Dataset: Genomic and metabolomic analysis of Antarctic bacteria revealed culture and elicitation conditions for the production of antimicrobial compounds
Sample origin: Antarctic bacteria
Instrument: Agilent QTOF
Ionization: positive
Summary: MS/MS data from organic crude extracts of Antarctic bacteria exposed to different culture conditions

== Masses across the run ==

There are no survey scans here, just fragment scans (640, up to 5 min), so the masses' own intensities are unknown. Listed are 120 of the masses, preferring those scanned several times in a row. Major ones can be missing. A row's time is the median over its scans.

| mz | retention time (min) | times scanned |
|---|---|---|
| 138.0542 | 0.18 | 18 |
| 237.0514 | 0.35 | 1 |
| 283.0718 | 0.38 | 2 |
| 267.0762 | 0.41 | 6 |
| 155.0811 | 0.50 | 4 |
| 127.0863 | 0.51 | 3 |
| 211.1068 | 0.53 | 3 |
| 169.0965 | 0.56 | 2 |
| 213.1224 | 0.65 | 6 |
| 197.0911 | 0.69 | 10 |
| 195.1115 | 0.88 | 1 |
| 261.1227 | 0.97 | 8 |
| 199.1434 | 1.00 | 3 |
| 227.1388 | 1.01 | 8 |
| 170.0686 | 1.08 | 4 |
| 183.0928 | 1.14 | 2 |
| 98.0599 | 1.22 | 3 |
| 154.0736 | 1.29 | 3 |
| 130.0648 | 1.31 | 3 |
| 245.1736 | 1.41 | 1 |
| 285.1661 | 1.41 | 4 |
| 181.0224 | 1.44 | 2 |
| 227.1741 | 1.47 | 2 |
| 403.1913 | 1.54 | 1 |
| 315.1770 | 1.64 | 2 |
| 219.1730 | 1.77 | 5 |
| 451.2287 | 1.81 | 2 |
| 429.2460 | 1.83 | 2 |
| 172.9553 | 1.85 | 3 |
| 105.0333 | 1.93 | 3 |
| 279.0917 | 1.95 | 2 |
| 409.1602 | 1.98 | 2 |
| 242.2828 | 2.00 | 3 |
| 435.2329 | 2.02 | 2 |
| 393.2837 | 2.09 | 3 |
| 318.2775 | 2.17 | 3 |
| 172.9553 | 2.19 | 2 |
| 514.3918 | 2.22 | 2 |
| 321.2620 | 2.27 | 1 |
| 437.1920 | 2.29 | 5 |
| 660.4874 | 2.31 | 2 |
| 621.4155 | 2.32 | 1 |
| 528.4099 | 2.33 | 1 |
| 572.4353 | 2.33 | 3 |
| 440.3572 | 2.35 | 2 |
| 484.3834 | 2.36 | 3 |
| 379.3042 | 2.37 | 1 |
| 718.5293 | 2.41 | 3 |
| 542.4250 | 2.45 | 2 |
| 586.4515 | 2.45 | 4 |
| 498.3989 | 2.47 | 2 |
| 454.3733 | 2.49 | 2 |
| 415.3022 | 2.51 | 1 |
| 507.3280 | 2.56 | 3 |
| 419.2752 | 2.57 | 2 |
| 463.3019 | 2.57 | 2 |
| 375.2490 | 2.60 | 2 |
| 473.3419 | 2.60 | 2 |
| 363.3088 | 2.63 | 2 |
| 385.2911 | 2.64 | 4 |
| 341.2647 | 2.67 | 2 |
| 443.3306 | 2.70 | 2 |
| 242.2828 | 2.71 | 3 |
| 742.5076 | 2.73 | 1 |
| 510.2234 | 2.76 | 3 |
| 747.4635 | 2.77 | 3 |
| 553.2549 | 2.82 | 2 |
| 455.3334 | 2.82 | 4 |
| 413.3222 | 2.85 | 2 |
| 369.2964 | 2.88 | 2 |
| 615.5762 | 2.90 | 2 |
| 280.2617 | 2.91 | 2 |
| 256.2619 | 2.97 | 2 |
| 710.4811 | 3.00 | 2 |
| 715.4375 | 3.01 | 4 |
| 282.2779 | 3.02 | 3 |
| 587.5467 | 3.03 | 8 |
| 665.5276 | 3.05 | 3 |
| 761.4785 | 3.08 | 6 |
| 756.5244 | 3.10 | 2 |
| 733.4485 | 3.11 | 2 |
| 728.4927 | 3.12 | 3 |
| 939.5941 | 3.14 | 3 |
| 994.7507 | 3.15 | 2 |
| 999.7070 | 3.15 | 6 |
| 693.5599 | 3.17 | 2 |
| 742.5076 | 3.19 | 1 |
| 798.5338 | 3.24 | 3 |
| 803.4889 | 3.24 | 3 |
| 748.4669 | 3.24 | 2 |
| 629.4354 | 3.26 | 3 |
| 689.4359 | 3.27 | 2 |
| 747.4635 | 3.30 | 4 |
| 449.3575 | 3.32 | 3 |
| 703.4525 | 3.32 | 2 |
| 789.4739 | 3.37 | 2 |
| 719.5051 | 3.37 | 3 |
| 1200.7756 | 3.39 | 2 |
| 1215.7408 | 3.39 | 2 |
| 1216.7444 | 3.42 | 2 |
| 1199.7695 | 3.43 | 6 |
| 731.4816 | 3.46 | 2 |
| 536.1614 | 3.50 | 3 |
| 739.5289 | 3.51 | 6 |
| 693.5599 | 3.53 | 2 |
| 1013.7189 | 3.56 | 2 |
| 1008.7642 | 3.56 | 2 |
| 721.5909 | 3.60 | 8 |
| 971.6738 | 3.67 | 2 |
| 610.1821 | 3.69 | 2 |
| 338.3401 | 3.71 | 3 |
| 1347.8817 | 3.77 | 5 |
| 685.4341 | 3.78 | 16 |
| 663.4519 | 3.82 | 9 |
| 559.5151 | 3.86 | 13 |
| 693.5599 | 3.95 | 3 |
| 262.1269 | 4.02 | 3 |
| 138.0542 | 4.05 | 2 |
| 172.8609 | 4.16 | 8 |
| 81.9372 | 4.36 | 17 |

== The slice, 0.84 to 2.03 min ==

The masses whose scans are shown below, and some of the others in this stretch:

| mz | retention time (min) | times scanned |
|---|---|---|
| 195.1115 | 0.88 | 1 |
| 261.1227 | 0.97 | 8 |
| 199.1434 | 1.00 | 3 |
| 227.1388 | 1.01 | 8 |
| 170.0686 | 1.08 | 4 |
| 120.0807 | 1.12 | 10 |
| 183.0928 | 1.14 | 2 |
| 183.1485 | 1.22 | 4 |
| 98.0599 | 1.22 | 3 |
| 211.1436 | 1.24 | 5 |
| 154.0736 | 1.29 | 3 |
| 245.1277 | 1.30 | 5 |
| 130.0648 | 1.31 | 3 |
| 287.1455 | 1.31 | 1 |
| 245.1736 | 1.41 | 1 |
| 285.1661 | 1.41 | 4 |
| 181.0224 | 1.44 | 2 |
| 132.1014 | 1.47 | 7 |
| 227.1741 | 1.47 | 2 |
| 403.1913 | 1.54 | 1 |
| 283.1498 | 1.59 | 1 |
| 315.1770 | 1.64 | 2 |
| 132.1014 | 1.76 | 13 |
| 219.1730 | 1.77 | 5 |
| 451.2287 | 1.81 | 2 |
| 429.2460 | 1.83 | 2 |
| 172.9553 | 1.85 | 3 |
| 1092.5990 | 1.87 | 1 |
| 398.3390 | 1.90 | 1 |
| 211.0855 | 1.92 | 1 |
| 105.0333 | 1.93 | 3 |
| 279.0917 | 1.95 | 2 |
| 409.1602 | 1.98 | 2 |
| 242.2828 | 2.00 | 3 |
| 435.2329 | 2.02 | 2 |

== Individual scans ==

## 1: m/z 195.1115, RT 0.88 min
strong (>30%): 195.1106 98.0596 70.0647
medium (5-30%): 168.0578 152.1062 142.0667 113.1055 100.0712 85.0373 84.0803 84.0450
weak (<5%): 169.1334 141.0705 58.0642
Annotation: [M+H]+ of C10H14N2O2; a weak lead is O=C1C2CCCN2C(=O)C2CCCN12 or something close to it.
Peaks: 70.0647: C4H8N+; 84.0450: C4H6NO+; 84.0803: C5H10N+; 98.0596: C5H8NO+ (C5H7NO lost); 113.1055: C6H13N2+ (C4H2O2 lost); 152.1062: C9H14NO+ (HNCO lost); 195.1106: C10H15N2O2+ precursor

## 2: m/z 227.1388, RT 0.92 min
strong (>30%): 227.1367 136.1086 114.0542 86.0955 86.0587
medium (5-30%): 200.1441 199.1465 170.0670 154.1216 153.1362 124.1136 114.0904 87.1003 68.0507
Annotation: Likely cyclo(L-Leu-L-4-Hyp), CC(C)CC1NC(=O)C2CC(O)CN2C1=O or a close isomer (C11H18N2O3, [M+H]+).
Ranked candidates for C11H18N2O3 [M+H]+: cyclo(L-Leu-L-4-Hyp), CC(C)CC1NC(=O)C2CC(O)CN2C1=O (0.47); CCC(C)C1NC(=O)C2CC(O)CN2C1=O (0.04); CC(C)CC1NC(=O)C2C(O)CCN2C1=O (0.04); other (0.45)
Peaks: 68.0507: C4H6N+; 86.0587: C4H8NO+; 86.0955: C5H12N+; 114.0542: C5H8NO2+; 114.0904: C6H12NO+; 154.1216: C9H16NO+ (C2H3NO2 lost); 227.1367: C11H19N2O3+ precursor

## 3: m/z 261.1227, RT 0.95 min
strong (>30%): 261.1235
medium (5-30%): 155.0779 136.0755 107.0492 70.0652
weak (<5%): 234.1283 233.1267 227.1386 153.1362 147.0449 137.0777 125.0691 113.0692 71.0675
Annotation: [M+H]+ of C14H16N2O3. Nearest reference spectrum cyclo(tyrosyl-prolyl), c1cc(CC2N=C(O)C3CCCN3C2=O)ccc1O; the fit is partial, so an isomer is as likely.
Peaks: 70.0652: C4H8N+; 107.0492: C7H7O+; 113.0692: C5H9N2O+; 136.0755: C8H10NO+; 147.0449: C9H7O2+; 233.1267: C13H17N2O2+ (CO lost); 261.1235: C14H17N2O3+ precursor

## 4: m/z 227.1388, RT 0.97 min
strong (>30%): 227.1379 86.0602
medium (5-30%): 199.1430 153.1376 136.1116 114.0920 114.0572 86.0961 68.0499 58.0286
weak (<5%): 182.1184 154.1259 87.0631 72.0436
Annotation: Neutral formula C11H18N2O3 ([M+H]+); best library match cyclo(L-Leu-L-4-Hyp), SMILES CC(C)CC1NC(=O)C2CC(O)CN2C1=O. Stereochemistry is not determined.
Peaks: 68.0499: C4H6N+; 72.0436: C3H6NO+; 86.0602: C4H8NO+; 86.0961: C5H12N+; 114.0920: C6H12NO+; 136.1116: C9H14N+ (C2H5NO3 lost); 153.1376: C9H17N2+ (C2H2O3 lost); 182.1184: C10H16NO2+ (CH3NO lost); 199.1430: C10H19N2O2+ (CO lost); 227.1379: C11H19N2O3+ precursor

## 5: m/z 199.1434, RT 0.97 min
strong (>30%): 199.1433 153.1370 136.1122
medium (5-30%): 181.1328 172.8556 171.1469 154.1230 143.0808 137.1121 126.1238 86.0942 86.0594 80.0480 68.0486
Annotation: The ion is C10H19N2O2+. Possibly formed in the source.
Peaks: 68.0486: C4H6N+; 80.0480: C5H6N+; 86.0594: C4H8NO+; 136.1122: C9H14N+ (CH5NO2 lost); 143.0808: C6H11N2O2+ (C4H8 lost); 153.1370: C9H17N2+ (CH2O2 lost); 154.1230: C9H16NO+ (CH3NO lost); 171.1469: C9H19N2O+ (CO lost); 181.1328: C10H17N2O+ (H2O lost); 199.1433: C10H19N2O2+ precursor

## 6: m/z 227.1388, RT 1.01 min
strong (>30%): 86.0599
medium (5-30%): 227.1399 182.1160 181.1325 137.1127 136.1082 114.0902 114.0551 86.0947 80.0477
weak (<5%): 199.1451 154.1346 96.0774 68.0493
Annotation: Formula C11H18N2O3, ion [M+H]+. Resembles cyclo(L-Leu-L-4-Hyp) (CC(C)CC1NC(=O)C2CC(O)CN2C1=O) but not peak for peak; possibly an isomer.
Peaks: 68.0493: C4H6N+; 80.0477: C5H6N+; 86.0599: C4H8NO+; 86.0947: C5H12N+; 114.0551: C5H8NO2+; 114.0902: C6H12NO+; 181.1325: C10H17N2O+ (CH2O2 lost); 182.1160: C10H16NO2+ (CH3NO lost); 199.1451: C10H19N2O2+ (CO lost); 227.1399: C11H19N2O3+ precursor

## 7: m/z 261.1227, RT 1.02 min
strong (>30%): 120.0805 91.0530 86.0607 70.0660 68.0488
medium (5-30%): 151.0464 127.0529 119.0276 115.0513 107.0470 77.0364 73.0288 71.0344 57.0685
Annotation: Likely formula C14H16N2O3 ([M+H]+, ion C14H17N2O3+). Likely class: Carboxylic acids and derivatives.
Ranked candidates for C14H16N2O3 [M+H]+: cyclo(Phe-4-Hyp), O=C1C(Cc2ccccc2)N=C(O)C2CC(O)CN12 (0.29); cyclo(-L-Phe-D-6-Hyp), O=C1C(Cc2ccccc2)N=C(O)C2(O)CCCN12 (0.21); 3S-hydroxylcyclo(S-Pro-S-Phe), O=C1NC(Cc2ccccc2)C(=O)N2C(O)CCC12 (0.08); O=C1NC(Cc2ccccc2)C(=O)N2CCC(O)C12 (0.08); other (0.34)
Peaks: 57.0685: C4H9+; 68.0488: C4H6N+; 70.0660: C4H8N+; 73.0288: C3H5O2+; 86.0607: C4H8NO+; 91.0530: C7H7+; 115.0513: C4H7N2O2+; 120.0805: C8H10N+; 127.0529: C10H7+

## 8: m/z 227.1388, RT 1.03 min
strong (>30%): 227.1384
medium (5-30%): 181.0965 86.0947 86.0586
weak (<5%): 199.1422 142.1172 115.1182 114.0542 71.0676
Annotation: Likely formula C11H18N2O3 ([M+H]+, ion C11H19N2O3+). Likely class: Carboxylic acids and derivatives.
Ranked candidates for C11H18N2O3 [M+H]+: cyclo(L-Leu-L-4-Hyp), CC(C)CC1NC(=O)C2CC(O)CN2C1=O (0.16); CCC(C)C1NC(=O)C2CC(O)CN2C1=O (0.13); CC(C)CC1NC(=O)C2C(O)CCN2C1=O (0.10); CCC(C)C1NC(=O)C2C(O)CCN2C1=O (0.09); CCC(C)C1NC(=O)C2CCC(O)N2C1=O (0.05); other (0.47)
Peaks: 86.0586: C4H8NO+; 86.0947: C5H12N+; 114.0542: C5H8NO2+; 181.0965: C9H13N2O2+ (C2H6O lost); 199.1422: C10H19N2O2+ (CO lost); 227.1384: C11H19N2O3+ precursor

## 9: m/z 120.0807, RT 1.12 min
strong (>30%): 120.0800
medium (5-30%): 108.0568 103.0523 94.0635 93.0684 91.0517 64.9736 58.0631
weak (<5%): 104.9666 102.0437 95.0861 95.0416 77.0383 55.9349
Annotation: The ion is C8H10N+.

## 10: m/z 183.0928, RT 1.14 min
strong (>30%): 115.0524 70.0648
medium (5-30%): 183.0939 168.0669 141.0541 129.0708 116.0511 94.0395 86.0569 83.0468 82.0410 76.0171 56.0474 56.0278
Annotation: Likely formula C12H10N2 ([M+H]+, ion C12H11N2+). A better scan would help confirm this.
Ranked candidates for C12H10N2 [M+H]+: Harman, Cc1nccc2c1[nH]c1ccccc12 (0.15); other (0.85)
Peaks: 115.0524: C9H7+ (C3H4N2 lost); 129.0708: C10H9+ (C2H2N2 lost)

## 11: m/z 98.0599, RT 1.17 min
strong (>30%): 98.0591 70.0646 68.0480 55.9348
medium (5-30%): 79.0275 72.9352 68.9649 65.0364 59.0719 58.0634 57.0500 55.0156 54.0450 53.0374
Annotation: The ion is C5H8NO+.
Peaks: 53.0374: C4H5+ (CH3NO lost); 68.0480: C4H6N+ (CH2O lost); 70.0646: C4H8N+ (CO lost); 98.0591: C5H8NO+ precursor

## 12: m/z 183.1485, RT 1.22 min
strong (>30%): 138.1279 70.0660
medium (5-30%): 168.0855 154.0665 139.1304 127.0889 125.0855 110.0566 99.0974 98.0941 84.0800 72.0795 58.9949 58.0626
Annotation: The ion is C10H19N2O+. A better scan would help confirm this.
Peaks: 70.0660: C4H8N+; 72.0795: C4H10N+; 84.0800: C5H10N+ (C5H9NO lost); 138.1279: C9H16N+ (CH3NO lost)

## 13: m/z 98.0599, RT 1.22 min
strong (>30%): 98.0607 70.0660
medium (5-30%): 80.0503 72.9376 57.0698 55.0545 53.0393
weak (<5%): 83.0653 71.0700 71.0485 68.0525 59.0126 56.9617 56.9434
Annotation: Likely formula C5H7NO ([M+H]+, ion C5H8NO+).
Ranked candidates: 3,4-dihydro-2H-pyrrole-5-carbaldehyde, O=CC1=NCCC1 as [M+H]+ (0.12); Proline, O=C(O)C1CCCN1 as [M+H-H2O]+ (0.06); 5-methyl-6H-1,3-oxazine, CC1=CN=COC1 as [M+H]+ (0.03); other (0.79)
Peaks: 53.0393: C4H5+ (CH3NO lost); 55.0545: C4H7+ (HNCO lost); 70.0660: C4H8N+ (CO lost); 71.0485: C4H7O+ (HCN lost); 80.0503: C5H6N+ (H2O lost); 98.0607: C5H8NO+ precursor

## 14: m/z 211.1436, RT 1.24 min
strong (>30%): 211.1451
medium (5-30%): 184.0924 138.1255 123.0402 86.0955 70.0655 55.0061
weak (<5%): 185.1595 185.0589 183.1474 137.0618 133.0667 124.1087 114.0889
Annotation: Likely formula C11H18N2O2 ([M+H]+, ion C11H19N2O2+).
Ranked candidates for C11H18N2O2 [M+H]+: Cyclo(proline-leucine), CC(C)CC1NC(=O)C2CCCN2C1=O (0.39); other (0.61)
Peaks: 70.0655: C4H8N+; 86.0955: C5H12N+; 183.1474: C10H19N2O+ (CO lost); 211.1451: C11H19N2O2+ precursor

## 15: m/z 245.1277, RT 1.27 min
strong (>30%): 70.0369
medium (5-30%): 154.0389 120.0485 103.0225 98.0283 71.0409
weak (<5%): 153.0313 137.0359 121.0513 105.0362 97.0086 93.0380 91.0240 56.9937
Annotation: Tentative composition C14H17N2O2+. A better scan would help confirm this. Some main peaks are unassigned, so the spectrum may be mixed.

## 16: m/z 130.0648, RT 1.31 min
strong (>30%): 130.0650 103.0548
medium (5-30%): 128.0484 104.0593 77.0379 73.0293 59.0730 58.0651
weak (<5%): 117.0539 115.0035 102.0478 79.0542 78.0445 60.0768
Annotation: The ion is C9H8N+.

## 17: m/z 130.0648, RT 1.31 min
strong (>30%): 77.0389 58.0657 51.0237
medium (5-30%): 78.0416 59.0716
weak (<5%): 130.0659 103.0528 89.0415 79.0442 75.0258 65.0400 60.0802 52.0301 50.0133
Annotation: The ion is C9H8N+.
Peaks: 51.0237: C4H3+ (C5H5N lost); 77.0389: C6H5+ (C3H3N lost); 130.0659: C9H8N+ precursor

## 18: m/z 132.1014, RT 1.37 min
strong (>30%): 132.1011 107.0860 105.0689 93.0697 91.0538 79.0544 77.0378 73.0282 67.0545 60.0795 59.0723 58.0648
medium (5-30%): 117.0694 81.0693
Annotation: The ion is C6H14NO2+.

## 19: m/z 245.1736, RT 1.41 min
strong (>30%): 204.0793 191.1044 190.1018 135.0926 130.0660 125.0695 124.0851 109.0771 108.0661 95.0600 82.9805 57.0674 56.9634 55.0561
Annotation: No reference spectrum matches. No formula scored well. Low-mass fragments fit 109.0771 C6H9N2+.

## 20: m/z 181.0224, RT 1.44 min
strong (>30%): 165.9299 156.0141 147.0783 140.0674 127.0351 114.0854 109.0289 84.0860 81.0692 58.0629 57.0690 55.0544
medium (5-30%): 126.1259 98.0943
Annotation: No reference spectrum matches. No formula scored well.

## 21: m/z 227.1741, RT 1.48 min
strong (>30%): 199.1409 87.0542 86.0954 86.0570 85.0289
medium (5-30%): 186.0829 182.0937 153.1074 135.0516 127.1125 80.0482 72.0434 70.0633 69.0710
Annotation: The ion is C12H23N2O2+. A better scan would help confirm this.
Ranked candidates: Leucylleucine, CC(C)CC(N)C(=O)NC(CC(C)C)C(=O)O as [M+H-H2O]+ (0.27); Cyclo-(Leu-Ile), CCC(C)C1N=C(O)C(CC(C)C)N=C1O as [M+H]+ (0.09); Cyclo(L-leucyl-leucyl), CC(C)CC1NC(=O)C(CC(C)C)NC1=O as [M+H]+ (0.07); other (0.57)
Peaks: 69.0710: C5H9+; 70.0633: C4H8N+; 72.0434: C3H6NO+; 80.0482: C5H6N+; 85.0289: C4H5O2+; 86.0954: C5H12N+; 87.0542: C3H7N2O+; 127.1125: C8H15O+

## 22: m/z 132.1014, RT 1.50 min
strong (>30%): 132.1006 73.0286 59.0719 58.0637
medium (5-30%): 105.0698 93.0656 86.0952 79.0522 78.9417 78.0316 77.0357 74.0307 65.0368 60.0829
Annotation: The ion is C6H14NO2+.
Ranked candidates: (2-hydroxy-3-oxopropyl)-trimethylazanium, C[N+](C)(C)CC(O)C=O as [M]+ (0.18); Beta-alanine betaine, C[N+](C)(C)CCC(=O)[O-] as [M+H]+ (0.14); other (0.68)
Peaks: 58.0637: C3H8N+ (C3H6O2 lost); 65.0368: C5H5+; 73.0286: C3H5O2+ (C3H9N lost); 86.0952: C5H12N+ (CH2O2 lost); 132.1006: C6H14NO2+ precursor

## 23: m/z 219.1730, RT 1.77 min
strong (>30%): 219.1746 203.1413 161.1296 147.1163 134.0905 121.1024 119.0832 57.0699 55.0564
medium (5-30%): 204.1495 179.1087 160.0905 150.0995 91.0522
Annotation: Tentative composition C15H23O+. Some main peaks are unassigned, so the spectrum may be mixed.

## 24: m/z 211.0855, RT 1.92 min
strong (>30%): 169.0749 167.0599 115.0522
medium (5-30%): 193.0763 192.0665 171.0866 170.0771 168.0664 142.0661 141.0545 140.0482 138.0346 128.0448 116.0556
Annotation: Likely formula C13H10N2O ([M+H]+, ion C13H11N2O+).
Peaks: 115.0522: C9H7+ (C4H4N2O lost); 140.0482: C10H6N+ (C3H5NO lost); 142.0661: C10H8N+ (C3H3NO lost); 167.0599: C11H7N2+ (C2H4O lost); 169.0749: C11H9N2+ (C2H2O lost); 193.0763: C13H9N2+ (H2O lost)

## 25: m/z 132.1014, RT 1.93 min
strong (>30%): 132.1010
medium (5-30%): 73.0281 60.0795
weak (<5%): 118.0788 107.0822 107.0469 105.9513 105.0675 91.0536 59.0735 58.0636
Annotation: The ion is C6H14NO2+.
Peaks: 58.0636: C3H8N+ (C3H6O2 lost); 60.0795: C3H10N+ (C3H4O2 lost); 73.0281: C3H5O2+ (C3H9N lost); 132.1010: C6H14NO2+ precursor

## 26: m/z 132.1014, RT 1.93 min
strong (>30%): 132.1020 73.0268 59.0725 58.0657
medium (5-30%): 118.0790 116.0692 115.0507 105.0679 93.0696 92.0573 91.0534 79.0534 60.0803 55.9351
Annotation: The ion is C6H14NO2+.
Ranked candidates for C6H13NO2 [M+H]+: Beta-alanine betaine, C[N+](C)(C)CCC(=O)[O-] (0.43); other (0.57)
Peaks: 58.0657: C3H8N+ (C3H6O2 lost); 60.0803: C3H10N+ (C3H4O2 lost); 73.0268: C3H5O2+ (C3H9N lost); 79.0534: C6H7+ (2 H2O + NH3 lost); 116.0692: C5H10NO2+ (CH4 lost); 132.1020: C6H14NO2+ precursor

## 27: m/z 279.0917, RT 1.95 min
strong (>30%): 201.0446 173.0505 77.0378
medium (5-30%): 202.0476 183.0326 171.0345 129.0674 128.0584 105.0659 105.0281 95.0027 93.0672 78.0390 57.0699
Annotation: [M+H]+ of C18H15OP: Triphenylphosphine oxide, O=P(c1ccccc1)(c1ccccc1)c1ccccc1, or an isomer much like it.
Peaks: 201.0446: C12H10OP+ (C6H6 lost)

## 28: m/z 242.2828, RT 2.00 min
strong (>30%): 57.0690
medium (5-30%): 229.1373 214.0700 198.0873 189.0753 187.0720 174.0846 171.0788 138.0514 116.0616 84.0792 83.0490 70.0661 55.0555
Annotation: The ion is C16H36N+.
Peaks: 55.0555: C4H7+; 57.0690: C4H9+

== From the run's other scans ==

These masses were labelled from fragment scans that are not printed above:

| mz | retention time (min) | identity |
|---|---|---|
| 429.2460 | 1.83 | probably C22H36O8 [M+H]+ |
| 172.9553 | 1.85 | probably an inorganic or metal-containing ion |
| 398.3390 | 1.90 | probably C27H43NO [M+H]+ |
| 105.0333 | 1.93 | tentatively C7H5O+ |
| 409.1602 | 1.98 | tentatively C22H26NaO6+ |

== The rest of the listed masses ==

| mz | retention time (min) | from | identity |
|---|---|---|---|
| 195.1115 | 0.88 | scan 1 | tentatively O=C1C2CCCN2C(=O)C2CCCN12 or an isomer, C10H14N2O2 [M+H]+ |
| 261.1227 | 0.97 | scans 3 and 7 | tentatively cyclo(tyrosyl-prolyl) or an isomer, C14H16N2O3 [M+H]+ |
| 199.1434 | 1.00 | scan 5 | C10H19N2O2+ |
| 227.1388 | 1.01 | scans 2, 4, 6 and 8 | likely cyclo(L-Leu-L-4-Hyp) or an isomer, C11H18N2O3 [M+H]+ |
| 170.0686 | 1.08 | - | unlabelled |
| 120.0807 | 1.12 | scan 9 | probably C8H10N+ |
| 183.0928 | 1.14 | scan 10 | probably C12H10N2 [M+H]+ |
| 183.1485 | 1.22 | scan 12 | probably C10H19N2O+ |
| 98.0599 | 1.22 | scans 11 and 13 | probably C5H7NO [M+H]+ |
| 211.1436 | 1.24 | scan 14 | probably C11H18N2O2 [M+H]+ |
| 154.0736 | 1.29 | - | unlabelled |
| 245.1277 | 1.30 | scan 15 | tentatively C14H17N2O2+ (the spectrum may be mixed) |
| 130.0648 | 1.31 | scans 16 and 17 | probably C9H8N+ |
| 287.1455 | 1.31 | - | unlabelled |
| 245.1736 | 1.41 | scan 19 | unlabelled |
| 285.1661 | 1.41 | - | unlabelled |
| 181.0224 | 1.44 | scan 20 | unlabelled |
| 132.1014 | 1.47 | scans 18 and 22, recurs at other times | probably C6H14NO2+ (perhaps background, or a peak's tail) |
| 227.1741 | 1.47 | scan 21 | probably C12H23N2O2+ |
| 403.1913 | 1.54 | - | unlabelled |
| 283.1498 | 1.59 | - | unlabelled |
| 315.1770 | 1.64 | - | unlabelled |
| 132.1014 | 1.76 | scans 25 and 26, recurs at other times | C6H14NO2+ (perhaps background, or a peak's tail) |
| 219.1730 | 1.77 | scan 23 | tentatively C15H23O+ (the spectrum may be mixed) |
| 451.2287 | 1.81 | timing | probably [M+Na]+ of the molecule that gives 429.2460 (C22H36O8) |
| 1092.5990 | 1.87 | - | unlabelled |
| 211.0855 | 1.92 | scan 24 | probably C13H10N2O [M+H]+ |
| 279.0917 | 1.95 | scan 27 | Triphenylphosphine oxide or an isomer, C18H15OP [M+H]+, usually a lab contaminant |
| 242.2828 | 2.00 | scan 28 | C16H36N+ |
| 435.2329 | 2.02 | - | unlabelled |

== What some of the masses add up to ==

- At 1.83 min, 2 masses probably come from one molecule, C22H36O8: 429.2460 [M+H]+ and 451.2287 [M+Na]+.